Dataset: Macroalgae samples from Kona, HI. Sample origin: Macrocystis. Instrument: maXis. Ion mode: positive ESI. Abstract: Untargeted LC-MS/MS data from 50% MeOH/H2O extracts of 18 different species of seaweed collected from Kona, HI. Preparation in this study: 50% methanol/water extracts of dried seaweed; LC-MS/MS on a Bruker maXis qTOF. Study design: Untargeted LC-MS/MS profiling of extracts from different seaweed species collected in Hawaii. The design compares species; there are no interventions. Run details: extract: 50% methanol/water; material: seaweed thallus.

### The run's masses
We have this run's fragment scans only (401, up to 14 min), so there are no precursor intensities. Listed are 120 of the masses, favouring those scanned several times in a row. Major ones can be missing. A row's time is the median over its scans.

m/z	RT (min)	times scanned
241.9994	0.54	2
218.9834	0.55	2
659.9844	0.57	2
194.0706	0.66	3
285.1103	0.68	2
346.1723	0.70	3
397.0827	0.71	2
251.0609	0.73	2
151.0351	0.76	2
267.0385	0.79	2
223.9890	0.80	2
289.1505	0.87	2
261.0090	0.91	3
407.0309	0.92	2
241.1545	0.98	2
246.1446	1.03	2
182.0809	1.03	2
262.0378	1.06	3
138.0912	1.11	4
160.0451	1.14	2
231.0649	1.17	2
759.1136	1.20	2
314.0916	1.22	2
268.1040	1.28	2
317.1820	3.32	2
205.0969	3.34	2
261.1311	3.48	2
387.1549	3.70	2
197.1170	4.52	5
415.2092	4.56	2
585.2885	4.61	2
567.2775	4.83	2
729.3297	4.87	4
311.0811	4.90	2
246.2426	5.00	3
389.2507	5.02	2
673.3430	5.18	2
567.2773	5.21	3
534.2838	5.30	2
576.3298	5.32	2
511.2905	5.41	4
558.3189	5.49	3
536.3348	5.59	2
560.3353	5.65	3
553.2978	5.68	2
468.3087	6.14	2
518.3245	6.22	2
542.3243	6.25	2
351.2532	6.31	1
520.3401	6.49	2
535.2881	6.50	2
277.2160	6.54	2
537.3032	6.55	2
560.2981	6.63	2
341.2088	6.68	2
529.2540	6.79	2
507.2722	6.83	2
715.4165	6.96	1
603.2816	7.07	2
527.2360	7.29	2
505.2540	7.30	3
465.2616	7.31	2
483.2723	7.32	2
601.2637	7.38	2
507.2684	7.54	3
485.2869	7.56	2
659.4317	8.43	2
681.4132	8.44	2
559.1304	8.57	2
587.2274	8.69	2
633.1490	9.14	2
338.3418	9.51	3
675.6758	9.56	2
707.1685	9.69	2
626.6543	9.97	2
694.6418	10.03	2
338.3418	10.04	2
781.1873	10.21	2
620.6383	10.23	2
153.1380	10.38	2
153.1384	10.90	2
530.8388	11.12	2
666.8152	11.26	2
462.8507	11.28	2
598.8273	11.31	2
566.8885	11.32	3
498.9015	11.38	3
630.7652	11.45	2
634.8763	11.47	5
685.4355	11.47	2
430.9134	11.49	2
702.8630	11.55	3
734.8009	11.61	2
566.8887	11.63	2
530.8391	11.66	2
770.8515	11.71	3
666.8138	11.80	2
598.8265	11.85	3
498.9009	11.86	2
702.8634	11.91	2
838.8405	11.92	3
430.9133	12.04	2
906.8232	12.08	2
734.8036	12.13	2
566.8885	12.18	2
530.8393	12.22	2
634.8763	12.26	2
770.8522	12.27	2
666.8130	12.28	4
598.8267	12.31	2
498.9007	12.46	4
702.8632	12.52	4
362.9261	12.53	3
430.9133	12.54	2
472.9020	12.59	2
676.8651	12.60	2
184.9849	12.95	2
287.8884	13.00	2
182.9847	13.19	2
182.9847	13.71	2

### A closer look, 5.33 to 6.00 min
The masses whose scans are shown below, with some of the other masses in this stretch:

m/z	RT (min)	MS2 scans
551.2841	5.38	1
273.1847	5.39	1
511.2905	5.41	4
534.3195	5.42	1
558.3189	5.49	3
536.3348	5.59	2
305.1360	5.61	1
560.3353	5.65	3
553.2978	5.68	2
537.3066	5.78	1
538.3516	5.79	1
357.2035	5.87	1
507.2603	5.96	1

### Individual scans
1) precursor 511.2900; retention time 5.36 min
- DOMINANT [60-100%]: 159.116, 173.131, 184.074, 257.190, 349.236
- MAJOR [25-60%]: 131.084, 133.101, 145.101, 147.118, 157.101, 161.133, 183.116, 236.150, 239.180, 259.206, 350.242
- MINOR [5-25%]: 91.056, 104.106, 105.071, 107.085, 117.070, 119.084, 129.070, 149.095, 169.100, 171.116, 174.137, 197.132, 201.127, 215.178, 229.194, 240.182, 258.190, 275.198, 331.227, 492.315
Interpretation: Mass differences fit C6H10O5 to 349.236, C6H12O6 to 331.227. By mass alone: 161.133 C12H17+, 159.116 C12H15+, 157.101 C12H13+, 145.101 C11H13+, 133.101 C10H13+, 129.070 C10H9+, 117.070 C9H9+, 107.085 C8H11+, 104.106 C5H14NO+. Possible markers: 104.106 (choline).

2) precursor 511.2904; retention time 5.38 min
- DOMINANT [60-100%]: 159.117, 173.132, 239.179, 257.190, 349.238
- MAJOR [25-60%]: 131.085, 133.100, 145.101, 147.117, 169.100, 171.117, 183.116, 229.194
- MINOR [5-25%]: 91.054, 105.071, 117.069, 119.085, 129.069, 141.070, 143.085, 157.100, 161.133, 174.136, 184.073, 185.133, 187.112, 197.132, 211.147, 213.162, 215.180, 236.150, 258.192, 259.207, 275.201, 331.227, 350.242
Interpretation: A weak lead: MGMG 18:5, C27H42O9, [M+H]+. (p = 0.66).
Fragment ions:
  m/z 91.054 C7H7+
  m/z 105.071 C8H9+
  m/z 117.069 C9H9+
  m/z 119.085 C9H11+
  m/z 129.069 C10H9+
  m/z 131.085 C10H11+
  m/z 141.070 C11H9+
  m/z 143.085 C11H11+
  m/z 145.101 C11H13+
  m/z 147.117 C11H15+
  m/z 157.100 C12H13+
  m/z 159.117 C12H15+
  m/z 161.133 C12H17+
  m/z 169.100 C13H13+
  m/z 171.117 C13H15+
  m/z 173.132 C13H17+
  m/z 183.116 C14H15+
  m/z 187.112 C13H15O+
  m/z 197.132 C15H17+
  m/z 215.180 C16H23+
  m/z 239.179 C18H23+
  m/z 257.190 C18H25O+
  m/z 275.201 C18H27O2+
  m/z 331.227 C21H31O3+
  m/z 349.238 C21H33O4+

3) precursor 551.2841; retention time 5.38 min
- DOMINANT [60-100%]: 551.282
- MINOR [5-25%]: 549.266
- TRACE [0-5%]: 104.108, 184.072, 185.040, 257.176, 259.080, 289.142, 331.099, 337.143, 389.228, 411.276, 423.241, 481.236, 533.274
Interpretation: Mass differences fit H2O to 533.274. Formula candidates: C31H37F2N4O3+, score 0.10; C28H40N4NaO6+, score 0.08.

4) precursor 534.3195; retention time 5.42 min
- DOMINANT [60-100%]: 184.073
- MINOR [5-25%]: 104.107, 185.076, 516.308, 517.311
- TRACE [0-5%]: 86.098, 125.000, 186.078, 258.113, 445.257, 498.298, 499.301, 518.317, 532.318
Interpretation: Likely the lipid PC 18:2 (C26H48NO8P, [M+H]+). (p = 0.86).
Fragment ions:
  m/z 104.107 C5H14NO+
  m/z 184.073 C5H15NO4P+
  m/z 516.308 C26H47NO7P+ (loss of H2O)

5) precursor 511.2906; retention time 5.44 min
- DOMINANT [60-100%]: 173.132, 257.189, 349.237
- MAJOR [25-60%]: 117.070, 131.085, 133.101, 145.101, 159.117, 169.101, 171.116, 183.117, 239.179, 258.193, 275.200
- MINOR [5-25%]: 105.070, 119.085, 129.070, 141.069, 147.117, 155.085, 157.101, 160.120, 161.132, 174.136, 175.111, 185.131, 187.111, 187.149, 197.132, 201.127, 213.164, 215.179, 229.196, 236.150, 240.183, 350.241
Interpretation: A weak lead: MGMG 18:5, C27H42O9, [M+H]+. (p = 0.66).
Fragment ions:
  m/z 105.070 C8H9+
  m/z 117.070 C9H9+
  m/z 119.085 C9H11+
  m/z 129.070 C10H9+
  m/z 131.085 C10H11+
  m/z 133.101 C10H13+
  m/z 141.069 C11H9+
  m/z 145.101 C11H13+
  m/z 147.117 C11H15+
  m/z 155.085 C12H11+
  m/z 157.101 C12H13+
  m/z 159.117 C12H15+
  m/z 161.132 C12H17+
  m/z 169.101 C13H13+
  m/z 171.116 C13H15+
  m/z 173.132 C13H17+
  m/z 175.111 C12H15O+
  m/z 183.117 C14H15+
  m/z 185.131 C14H17+
  m/z 187.111 C13H15O+
  m/z 187.149 C14H19+
  m/z 197.132 C15H17+
  m/z 201.127 C14H17O+
  m/z 213.164 C16H21+
  m/z 215.179 C16H23+
  m/z 229.196 C17H25+
  m/z 239.179 C18H23+
  m/z 257.189 C18H25O+
  m/z 275.200 C18H27O2+
  m/z 349.237 C21H33O4+

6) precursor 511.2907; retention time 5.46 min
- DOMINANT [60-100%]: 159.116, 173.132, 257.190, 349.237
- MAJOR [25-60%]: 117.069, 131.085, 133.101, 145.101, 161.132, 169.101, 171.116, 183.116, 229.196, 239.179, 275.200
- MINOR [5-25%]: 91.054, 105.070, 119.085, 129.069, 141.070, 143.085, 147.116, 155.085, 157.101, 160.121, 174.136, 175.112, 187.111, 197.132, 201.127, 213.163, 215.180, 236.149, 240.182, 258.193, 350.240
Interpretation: A weak lead: MGMG 18:5, C27H42O9, [M+H]+. (p = 0.66).
Fragment ions:
  m/z 91.054 C7H7+
  m/z 105.070 C8H9+
  m/z 117.069 C9H9+
  m/z 119.085 C9H11+
  m/z 129.069 C10H9+
  m/z 131.085 C10H11+
  m/z 133.101 C10H13+
  m/z 141.070 C11H9+
  m/z 143.085 C11H11+
  m/z 145.101 C11H13+
  m/z 147.116 C11H15+
  m/z 155.085 C12H11+
  m/z 157.101 C12H13+
  m/z 159.116 C12H15+
  m/z 161.132 C12H17+
  m/z 169.101 C13H13+
  m/z 171.116 C13H15+
  m/z 173.132 C13H17+
  m/z 175.112 C12H15O+
  m/z 183.116 C14H15+
  m/z 187.111 C13H15O+
  m/z 197.132 C15H17+
  m/z 201.127 C14H17O+
  m/z 213.163 C16H21+
  m/z 215.180 C16H23+
  m/z 229.196 C17H25+
  m/z 239.179 C18H23+
  m/z 257.190 C18H25O+
  m/z 275.200 C18H27O2+
  m/z 349.237 C21H33O4+

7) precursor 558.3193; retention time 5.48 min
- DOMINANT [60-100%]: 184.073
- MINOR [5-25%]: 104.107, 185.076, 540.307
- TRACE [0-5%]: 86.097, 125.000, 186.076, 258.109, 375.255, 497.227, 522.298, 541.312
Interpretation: Likely formula C28H48NO8P ([M+H]+, ion C28H49NO8P+). (p = 0.90). Class: Glycerophospholipids.
Fragment ions:
  m/z 104.107 C5H14NO+
  m/z 184.073 C5H15NO4P+
  m/z 540.307 C28H47NO7P+ (loss of H2O)

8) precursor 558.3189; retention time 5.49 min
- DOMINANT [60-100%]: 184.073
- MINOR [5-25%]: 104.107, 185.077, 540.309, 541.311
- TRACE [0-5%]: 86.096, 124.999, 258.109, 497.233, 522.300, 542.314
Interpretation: A weak lead: LPC 20:5;O, C28H48NO8P, [M+H]+. (p = 0.66).
Fragment ions:
  m/z 104.107 C5H14NO+
  m/z 184.073 C5H15NO4P+
  m/z 540.309 C28H47NO7P+ (loss of H2O)

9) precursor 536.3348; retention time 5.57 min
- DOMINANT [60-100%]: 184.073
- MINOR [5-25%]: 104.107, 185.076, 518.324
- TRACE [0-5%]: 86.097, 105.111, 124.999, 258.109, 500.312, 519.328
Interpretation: A weak lead: LPC 18:2;O, C26H50NO8P, [M+H]+. (p = 0.93).
Fragment ions:
  m/z 104.107 C5H14NO+
  m/z 184.073 C5H15NO4P+
  m/z 518.324 C26H49NO7P+ (loss of H2O)

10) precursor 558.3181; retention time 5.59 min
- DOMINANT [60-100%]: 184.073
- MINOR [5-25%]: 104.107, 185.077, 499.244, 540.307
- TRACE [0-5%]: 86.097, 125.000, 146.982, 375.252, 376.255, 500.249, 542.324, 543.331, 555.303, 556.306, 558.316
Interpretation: Ion formula probably C26H50NNaO8P+. (p = 0.83). Class: Glycerophospholipids.
Fragment ions:
  m/z 104.107 C5H14NO+
  m/z 499.244 C23H41NaO8P+ (loss of C3H9N)
  m/z 540.307 C26H48NNaO7P+ (loss of H2O)
  m/z 558.316 precursor

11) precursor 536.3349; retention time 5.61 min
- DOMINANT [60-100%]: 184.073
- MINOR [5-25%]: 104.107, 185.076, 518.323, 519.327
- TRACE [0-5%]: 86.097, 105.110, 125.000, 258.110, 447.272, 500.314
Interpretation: Likely formula C26H50NO8P ([M+H]+, ion C26H51NO8P+). (p = 0.80). Class: Glycerophospholipids.
Fragment ions:
  m/z 104.107 C5H14NO+
  m/z 184.073 C5H15NO4P+
  m/z 518.323 C26H49NO7P+ (loss of H2O)

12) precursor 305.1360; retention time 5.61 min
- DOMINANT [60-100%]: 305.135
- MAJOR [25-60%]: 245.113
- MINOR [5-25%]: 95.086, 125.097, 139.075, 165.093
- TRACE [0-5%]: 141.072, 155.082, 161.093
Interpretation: Ion formula C15H22NaO5+; adduct and structure open.

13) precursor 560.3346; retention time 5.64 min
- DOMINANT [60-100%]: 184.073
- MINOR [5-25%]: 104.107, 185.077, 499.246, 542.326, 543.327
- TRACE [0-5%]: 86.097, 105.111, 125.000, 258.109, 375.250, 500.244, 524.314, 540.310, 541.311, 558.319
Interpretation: Likely formula C28H50NO8P ([M+H]+, ion C28H51NO8P+). (p = 0.99). Class: Glycerophospholipids.
Fragment ions:
  m/z 86.097 C5H12N+
  m/z 104.107 C5H14NO+
  m/z 184.073 C5H15NO4P+
  m/z 542.326 C28H49NO7P+ (loss of H2O)

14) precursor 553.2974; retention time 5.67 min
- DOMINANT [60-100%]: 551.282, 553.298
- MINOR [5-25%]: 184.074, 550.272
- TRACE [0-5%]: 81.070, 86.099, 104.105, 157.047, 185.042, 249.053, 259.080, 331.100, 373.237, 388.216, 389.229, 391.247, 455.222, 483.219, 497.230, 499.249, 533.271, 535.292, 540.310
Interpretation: Unknown.

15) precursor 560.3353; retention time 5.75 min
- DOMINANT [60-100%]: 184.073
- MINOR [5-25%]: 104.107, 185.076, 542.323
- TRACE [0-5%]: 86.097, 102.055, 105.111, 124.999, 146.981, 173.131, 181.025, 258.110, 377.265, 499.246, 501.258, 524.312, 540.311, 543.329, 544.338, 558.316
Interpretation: Likely formula C28H50NO8P ([M+H]+, ion C28H51NO8P+). (p = 0.99). Class: Glycerophospholipids.
Fragment ions:
  m/z 104.107 C5H14NO+
  m/z 124.999 C2H6O4P+
  m/z 184.073 C5H15NO4P+
  m/z 542.323 C28H49NO7P+ (loss of H2O)

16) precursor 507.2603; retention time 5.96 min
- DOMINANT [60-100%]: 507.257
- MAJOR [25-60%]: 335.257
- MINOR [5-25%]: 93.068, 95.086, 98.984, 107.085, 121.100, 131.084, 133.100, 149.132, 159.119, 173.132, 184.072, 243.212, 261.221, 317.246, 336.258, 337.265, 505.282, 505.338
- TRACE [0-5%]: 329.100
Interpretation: By mass alone: 173.132 C13H17+, 149.132 C11H17+, 133.100 C10H13+, 121.100 C9H13+, 107.085 C8H11+, 95.086 C7H11+.

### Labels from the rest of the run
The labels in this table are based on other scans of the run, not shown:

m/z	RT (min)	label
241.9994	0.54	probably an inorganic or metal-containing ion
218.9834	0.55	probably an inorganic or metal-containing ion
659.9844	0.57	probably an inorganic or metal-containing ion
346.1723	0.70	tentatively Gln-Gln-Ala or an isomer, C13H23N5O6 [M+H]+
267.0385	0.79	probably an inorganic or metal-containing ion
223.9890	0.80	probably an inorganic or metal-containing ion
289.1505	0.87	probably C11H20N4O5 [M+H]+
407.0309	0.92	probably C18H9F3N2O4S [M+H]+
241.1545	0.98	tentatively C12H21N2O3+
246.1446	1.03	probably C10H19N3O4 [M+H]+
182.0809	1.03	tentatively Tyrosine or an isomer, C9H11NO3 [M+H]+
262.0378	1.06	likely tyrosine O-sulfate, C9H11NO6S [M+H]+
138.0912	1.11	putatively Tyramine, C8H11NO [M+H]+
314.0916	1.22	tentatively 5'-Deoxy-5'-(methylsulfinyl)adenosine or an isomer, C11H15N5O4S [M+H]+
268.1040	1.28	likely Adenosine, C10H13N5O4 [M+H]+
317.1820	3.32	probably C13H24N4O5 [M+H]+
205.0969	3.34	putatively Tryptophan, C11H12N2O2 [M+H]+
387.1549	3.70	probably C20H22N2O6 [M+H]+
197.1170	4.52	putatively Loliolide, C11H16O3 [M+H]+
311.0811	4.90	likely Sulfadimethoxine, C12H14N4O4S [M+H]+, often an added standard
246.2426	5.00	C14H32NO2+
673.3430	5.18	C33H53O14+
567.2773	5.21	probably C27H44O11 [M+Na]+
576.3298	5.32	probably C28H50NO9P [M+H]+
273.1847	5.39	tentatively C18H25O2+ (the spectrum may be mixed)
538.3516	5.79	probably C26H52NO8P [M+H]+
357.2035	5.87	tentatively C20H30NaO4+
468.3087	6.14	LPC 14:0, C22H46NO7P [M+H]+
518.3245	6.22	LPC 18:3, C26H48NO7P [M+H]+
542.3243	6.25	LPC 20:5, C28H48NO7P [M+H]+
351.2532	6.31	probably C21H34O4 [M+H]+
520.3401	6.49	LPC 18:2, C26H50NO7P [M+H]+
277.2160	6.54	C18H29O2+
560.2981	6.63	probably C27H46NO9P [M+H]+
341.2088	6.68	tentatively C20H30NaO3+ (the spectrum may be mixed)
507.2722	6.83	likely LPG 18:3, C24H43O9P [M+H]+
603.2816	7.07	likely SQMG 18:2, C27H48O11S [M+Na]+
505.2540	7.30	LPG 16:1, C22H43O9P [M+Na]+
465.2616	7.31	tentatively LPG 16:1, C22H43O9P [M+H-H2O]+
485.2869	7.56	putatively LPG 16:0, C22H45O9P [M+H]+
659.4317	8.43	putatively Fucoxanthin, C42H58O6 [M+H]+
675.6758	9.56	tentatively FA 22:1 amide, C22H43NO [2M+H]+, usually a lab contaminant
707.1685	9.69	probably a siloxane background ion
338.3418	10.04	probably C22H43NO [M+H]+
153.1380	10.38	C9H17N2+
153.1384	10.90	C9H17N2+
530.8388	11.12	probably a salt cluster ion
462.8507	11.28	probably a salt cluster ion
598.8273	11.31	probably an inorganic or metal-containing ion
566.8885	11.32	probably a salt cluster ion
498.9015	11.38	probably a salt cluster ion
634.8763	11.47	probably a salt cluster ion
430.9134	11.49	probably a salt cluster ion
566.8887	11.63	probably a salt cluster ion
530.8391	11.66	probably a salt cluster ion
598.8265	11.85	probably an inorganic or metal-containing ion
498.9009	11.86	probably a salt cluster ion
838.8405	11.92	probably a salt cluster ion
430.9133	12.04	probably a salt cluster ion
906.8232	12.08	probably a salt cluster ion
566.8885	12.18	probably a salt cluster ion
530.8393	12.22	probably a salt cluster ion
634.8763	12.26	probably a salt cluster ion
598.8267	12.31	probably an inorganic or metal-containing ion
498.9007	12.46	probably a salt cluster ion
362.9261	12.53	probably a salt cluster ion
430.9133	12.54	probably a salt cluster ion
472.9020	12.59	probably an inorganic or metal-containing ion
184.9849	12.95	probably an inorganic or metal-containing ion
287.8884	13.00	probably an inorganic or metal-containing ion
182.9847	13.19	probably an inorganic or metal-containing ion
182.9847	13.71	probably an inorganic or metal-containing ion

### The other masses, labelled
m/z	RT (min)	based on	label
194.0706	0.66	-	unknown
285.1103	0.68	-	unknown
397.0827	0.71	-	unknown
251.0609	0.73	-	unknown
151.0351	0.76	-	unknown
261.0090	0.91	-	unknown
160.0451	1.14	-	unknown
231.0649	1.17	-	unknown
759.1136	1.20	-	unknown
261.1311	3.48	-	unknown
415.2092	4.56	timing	probably [2M+Na]+ of the molecule that gives 197.1170 (putatively Loliolide)
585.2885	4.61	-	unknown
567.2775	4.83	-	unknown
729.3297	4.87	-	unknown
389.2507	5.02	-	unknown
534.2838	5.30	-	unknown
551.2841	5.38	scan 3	unknown
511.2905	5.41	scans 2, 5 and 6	tentatively MGMG 18:5, C27H42O9 [M+H]+
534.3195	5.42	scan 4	likely PC 18:2, C26H48NO8P [M+H]+
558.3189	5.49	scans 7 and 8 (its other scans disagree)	tentatively LPC 20:5;O, C28H48NO8P [M+H]+
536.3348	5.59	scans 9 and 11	tentatively LPC 18:2;O, C26H50NO8P [M+H]+
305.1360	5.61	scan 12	probably C15H22NaO5+
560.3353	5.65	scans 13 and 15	probably C28H50NO8P [M+H]+
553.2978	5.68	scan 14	unknown
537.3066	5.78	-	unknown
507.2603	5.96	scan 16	unknown
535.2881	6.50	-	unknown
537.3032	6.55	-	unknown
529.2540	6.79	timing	probably [M+Na]+ of the molecule that gives 507.2722 (likely LPG 18:3)
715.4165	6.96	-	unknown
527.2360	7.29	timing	probably [M+2Na-H]+ of the molecule that gives 505.2540 (LPG 16:1)
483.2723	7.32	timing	probably [M+H]+ of the molecule that gives 505.2540 (LPG 16:1)
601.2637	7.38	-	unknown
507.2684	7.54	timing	probably [M+Na]+ of the molecule that gives 485.2869 (putatively LPG 16:0)
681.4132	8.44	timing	probably [M+Na]+ of the molecule that gives 659.4317 (putatively Fucoxanthin)
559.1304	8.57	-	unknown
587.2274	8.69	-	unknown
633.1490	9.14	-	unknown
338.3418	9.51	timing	probably [M+H]+ of the molecule that gives 675.6758 (tentatively FA 22:1 amide), usually a lab contaminant
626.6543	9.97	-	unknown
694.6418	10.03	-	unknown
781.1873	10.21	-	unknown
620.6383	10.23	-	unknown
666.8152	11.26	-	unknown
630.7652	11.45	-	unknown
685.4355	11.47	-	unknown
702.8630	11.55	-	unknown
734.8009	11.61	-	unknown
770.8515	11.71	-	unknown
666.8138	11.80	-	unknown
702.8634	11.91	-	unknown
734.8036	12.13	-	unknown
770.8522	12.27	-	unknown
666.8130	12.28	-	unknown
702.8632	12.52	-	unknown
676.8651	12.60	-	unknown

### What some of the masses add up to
- At 4.52 min, 2 masses probably come from one molecule, putatively Loliolide (C11H16O3): 197.1170 [M+H]+ and 415.2092 [2M+Na]+.
- At 6.83 min, 2 masses probably come from one molecule, likely LPG 18:3 (C24H43O9P): 507.2722 [M+H]+ and 529.2540 [M+Na]+.
- At 7.30 min, 3 masses probably come from one molecule, LPG 16:1 (C22H43O9P): 505.2540 [M+Na]+, 483.2723 [M+H]+ and 527.2360 [M+2Na-H]+.
- At 7.56 min, 2 masses probably come from one molecule, putatively LPG 16:0 (C22H45O9P): 485.2869 [M+H]+ and 507.2684 [M+Na]+.
- At 8.43 min, 2 masses probably come from one molecule, putatively Fucoxanthin (C42H58O6): 659.4317 [M+H]+ and 681.4132 [M+Na]+.
- At 9.56 min, 2 masses probably come from one molecule, tentatively FA 22:1 amide (C22H43NO), usually a lab contaminant: 675.6758 [2M+H]+ and 338.3418 [M+H]+.